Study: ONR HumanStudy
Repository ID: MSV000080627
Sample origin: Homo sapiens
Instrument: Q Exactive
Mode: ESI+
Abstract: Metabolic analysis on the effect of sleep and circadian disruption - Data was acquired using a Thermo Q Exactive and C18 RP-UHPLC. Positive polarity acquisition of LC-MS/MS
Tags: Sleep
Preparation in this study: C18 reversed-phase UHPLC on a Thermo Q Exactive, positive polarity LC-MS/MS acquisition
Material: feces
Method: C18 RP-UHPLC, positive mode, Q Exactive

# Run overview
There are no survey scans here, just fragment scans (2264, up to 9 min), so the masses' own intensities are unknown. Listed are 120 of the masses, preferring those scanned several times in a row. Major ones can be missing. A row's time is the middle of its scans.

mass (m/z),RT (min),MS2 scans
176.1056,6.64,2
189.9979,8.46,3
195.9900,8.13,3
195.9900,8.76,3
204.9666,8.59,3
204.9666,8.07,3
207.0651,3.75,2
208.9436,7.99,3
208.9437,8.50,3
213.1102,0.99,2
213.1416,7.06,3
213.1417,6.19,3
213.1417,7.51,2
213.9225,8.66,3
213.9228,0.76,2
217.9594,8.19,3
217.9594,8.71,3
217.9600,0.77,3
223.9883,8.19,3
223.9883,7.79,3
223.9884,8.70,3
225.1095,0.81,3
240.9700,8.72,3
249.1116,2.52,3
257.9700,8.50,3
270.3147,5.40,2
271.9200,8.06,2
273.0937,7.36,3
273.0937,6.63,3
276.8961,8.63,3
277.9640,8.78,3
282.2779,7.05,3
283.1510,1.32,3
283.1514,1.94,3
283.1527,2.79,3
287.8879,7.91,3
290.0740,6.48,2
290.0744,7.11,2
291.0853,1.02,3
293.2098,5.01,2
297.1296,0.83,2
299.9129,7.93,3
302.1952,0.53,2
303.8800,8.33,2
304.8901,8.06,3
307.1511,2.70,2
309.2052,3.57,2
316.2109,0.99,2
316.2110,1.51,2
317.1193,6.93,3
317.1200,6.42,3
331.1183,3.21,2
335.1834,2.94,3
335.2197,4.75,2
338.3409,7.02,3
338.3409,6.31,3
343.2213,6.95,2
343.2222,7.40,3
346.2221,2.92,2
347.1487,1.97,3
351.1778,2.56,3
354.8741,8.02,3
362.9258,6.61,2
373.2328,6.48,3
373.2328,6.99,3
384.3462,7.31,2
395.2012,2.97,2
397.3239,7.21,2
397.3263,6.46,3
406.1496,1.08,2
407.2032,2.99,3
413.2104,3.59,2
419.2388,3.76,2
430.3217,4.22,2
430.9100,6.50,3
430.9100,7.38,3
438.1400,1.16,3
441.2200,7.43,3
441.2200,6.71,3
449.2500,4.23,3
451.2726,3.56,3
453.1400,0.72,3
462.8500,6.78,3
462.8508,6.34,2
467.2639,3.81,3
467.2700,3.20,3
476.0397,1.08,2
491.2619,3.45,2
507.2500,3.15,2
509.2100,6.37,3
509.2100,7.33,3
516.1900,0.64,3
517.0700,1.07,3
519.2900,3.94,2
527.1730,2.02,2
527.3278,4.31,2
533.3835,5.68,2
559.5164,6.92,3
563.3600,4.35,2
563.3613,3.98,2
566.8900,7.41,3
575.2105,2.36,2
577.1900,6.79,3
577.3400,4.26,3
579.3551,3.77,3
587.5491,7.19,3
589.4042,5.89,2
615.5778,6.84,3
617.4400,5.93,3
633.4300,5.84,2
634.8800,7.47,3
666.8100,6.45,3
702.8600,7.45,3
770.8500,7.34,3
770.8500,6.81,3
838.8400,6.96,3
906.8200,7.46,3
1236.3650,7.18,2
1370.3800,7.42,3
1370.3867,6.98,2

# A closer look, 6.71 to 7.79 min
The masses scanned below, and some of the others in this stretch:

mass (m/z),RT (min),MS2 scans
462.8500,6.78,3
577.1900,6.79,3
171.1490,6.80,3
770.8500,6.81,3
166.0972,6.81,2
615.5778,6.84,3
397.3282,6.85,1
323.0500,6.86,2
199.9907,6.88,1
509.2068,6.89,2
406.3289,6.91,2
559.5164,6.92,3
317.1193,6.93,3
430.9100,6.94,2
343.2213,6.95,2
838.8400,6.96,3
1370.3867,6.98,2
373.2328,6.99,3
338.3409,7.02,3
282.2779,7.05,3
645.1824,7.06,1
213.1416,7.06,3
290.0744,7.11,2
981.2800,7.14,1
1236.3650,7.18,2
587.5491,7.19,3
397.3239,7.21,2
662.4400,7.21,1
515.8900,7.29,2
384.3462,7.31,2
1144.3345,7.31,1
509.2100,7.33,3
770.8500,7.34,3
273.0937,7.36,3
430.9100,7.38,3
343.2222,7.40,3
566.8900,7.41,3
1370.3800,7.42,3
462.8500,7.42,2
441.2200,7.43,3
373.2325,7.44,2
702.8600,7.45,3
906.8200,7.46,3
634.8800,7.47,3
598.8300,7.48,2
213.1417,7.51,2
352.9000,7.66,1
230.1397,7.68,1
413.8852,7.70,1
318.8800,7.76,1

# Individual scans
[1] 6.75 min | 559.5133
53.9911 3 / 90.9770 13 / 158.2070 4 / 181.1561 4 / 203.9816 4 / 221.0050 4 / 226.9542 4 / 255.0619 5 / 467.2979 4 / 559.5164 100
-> Likely inorganic or metal-containing ion. This scan alone may not settle the call.

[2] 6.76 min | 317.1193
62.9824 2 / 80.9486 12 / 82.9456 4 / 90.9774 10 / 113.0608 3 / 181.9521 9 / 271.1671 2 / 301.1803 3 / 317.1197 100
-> Ion formula probably C12H22NaO8+. This ion alone may not settle the call.

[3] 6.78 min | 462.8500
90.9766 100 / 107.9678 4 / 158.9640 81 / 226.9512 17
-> Likely salt cluster ion: C4H8O10Cl2Na6K+.

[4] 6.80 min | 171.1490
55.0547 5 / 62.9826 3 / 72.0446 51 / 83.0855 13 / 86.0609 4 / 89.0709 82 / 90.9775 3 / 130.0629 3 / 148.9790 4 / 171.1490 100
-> Likely formula C9H18N2O ([M+H]+, ion C9H19N2O+).
Chance of each structure for C9H18N2O [M+H]+:
  0.28 3-Cyclohexyl-1,1-dimethylurea, CN(C)C(=O)NC1CCCCC1
  0.72 not listed
Fragment ions:
  171.1490 = precursor
  89.0709 = C3H9N2O+ loss of C6H10
  86.0609 = C4H8NO+ loss of C5H11N
  83.0855 = C6H11+ loss of C3H8N2O
  72.0446 = C3H6NO+ loss of C6H13N
  55.0547 = C4H7+ loss of C5H12N2O

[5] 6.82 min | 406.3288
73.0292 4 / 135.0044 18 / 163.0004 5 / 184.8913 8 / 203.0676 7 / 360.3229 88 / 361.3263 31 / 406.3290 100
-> Ion formula probably C25H44NO3+. This scan alone may not settle the call.
Chance of each structure for C25H43NO3 [M+H]+:
  0.24 2-amino-3-(4-hexadecoxyphenyl)propanoic acid, CCCCCCCCCCCCCCCCOc1ccc(CC(N)C(=O)O)cc1
  0.06 2-(hexadecylamino)-3-(4-hydroxyphenyl)propanoic acid, CCCCCCCCCCCCCCCCNC(Cc1ccc(O)cc1)C(=O)O
  0.03 2-(1-methyl-4-octadecanoylpyrrol-2-yl)acetic acid, CCCCCCCCCCCCCCCCCC(=O)c1cc(CC(=O)O)n(C)c1
  0.67 not listed
Fragment ions:
  406.3290 = precursor
  360.3229 = C24H42NO+ loss of CH2O2
  73.0292 = C3H5O2+

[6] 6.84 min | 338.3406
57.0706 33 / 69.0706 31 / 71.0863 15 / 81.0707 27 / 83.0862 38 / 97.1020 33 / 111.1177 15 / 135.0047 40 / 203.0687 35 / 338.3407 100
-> Likely formula C22H43NO ([M+H]+, ion C22H44NO+).
Fragment ions:
  338.3407 = precursor
  111.1177 = C8H15+
  97.1020 = C7H13+
  83.0862 = C6H11+
  81.0707 = C6H9+
  71.0863 = C5H11+
  69.0706 = C5H9+
  57.0706 = C4H9+

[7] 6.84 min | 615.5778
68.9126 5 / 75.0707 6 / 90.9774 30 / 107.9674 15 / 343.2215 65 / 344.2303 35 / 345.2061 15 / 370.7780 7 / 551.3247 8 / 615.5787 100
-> The ion is C38H76N2NaO2+. This ion alone may not settle the call.

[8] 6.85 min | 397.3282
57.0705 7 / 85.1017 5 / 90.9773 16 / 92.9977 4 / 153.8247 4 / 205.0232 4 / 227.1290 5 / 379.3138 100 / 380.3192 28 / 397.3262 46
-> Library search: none. No formula scored well. By mass alone: 57.0705 C4H9+.

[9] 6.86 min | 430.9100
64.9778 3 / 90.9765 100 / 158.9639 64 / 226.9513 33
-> Likely salt cluster ion.

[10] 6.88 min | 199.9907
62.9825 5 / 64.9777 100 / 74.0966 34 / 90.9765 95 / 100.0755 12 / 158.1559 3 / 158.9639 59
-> Likely inorganic or metal-containing ion.

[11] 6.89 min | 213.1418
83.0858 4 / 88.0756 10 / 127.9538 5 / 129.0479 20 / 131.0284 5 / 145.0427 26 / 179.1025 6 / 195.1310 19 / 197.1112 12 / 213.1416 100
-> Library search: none. No formula scored well. Neutral losses: H2O to 195.1310. By mass alone: 83.0858 C6H11+.

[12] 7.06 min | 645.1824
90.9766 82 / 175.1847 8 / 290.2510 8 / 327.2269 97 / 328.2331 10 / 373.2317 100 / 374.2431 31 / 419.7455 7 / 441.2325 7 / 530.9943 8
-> Level 4: C32H31F3N2O7S | [M+H]+.

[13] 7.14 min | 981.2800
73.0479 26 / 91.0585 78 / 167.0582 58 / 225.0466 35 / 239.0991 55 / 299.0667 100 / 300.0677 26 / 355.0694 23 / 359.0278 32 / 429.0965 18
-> Likely siloxane background ion.

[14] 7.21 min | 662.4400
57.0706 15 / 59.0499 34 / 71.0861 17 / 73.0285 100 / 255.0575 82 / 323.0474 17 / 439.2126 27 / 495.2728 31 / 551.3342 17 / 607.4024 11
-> Ion formula probably C34H64NO11+. The call may need more than this one scan.
Fragment ions:
  607.4024 = C31H59O11+ loss of C3H5N
  439.2126 = C19H35O11+
  73.0285 = C3H5O2+
  71.0861 = C5H11+
  59.0499 = C3H7O+
  57.0706 = C4H9+

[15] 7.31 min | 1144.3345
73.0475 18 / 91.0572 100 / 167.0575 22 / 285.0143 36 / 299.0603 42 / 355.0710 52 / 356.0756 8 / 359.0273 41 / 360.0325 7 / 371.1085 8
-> Likely siloxane background ion.

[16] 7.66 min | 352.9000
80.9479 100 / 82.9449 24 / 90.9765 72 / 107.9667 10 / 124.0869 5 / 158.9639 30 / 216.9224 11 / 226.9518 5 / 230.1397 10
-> Likely inorganic or metal-containing ion.

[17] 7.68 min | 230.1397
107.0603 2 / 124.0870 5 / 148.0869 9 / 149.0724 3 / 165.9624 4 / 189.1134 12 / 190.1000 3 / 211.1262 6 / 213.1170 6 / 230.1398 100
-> The ion is C12H16N5+.
Fragment ions:
  230.1398 = precursor
  189.1134 = C10H13N4+ loss of C2H3N
  148.0869 = C8H10N3+ loss of C4H6N2
  124.0870 = C6H10N3+ loss of C6H6N2
  107.0603 = C6H7N2+ loss of C6H9N3

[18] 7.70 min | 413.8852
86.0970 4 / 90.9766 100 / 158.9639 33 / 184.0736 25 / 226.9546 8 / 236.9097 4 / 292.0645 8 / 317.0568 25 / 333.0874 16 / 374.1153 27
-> Likely inorganic or metal-containing ion. This scan alone may not settle the call.

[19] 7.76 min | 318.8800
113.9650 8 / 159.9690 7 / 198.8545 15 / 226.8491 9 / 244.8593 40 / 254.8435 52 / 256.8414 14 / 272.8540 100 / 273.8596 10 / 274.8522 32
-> Likely inorganic or metal-containing ion.

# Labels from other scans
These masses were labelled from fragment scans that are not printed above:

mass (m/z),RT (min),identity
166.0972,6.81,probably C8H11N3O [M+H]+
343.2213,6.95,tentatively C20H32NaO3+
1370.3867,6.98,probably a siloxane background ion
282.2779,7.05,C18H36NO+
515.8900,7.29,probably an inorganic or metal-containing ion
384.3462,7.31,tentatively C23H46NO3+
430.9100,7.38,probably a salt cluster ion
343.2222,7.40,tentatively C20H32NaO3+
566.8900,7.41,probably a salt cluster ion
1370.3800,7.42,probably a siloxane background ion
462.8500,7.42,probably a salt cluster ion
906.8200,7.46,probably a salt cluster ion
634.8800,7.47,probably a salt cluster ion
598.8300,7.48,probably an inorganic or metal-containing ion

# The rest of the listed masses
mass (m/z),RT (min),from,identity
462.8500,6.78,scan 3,probably a salt cluster ion
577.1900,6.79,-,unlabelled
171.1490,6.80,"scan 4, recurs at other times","probably C9H18N2O [M+H]+ (perhaps background, or a peak's tail)"
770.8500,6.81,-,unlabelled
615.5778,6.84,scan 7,probably C38H76N2NaO2+
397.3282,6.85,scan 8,unlabelled
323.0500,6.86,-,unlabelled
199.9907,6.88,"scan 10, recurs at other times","probably an inorganic or metal-containing ion (perhaps background, or a peak's tail)"
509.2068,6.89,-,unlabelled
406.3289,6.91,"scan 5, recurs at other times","tentatively C25H44NO3+ (perhaps background, or a peak's tail)"
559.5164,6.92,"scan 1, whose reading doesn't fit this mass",unlabelled
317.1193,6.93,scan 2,tentatively C12H22NaO8+
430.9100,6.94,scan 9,probably a salt cluster ion
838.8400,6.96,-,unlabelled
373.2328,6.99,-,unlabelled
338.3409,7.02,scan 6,probably C22H43NO [M+H]+
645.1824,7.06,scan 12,probably C32H31F3N2O7S [M+H]+
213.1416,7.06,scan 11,unlabelled
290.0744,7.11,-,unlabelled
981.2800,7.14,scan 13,probably a siloxane background ion
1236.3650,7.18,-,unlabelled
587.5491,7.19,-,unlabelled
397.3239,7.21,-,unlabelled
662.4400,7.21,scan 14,tentatively C34H64NO11+
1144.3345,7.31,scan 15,probably a siloxane background ion
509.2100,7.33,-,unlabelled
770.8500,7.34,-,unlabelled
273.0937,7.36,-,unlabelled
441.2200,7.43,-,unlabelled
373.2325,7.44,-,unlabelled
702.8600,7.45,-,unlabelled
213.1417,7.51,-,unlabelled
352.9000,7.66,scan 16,probably an inorganic or metal-containing ion
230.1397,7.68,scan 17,C12H16N5+
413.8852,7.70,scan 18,probably an inorganic or metal-containing ion
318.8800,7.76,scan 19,probably an inorganic or metal-containing ion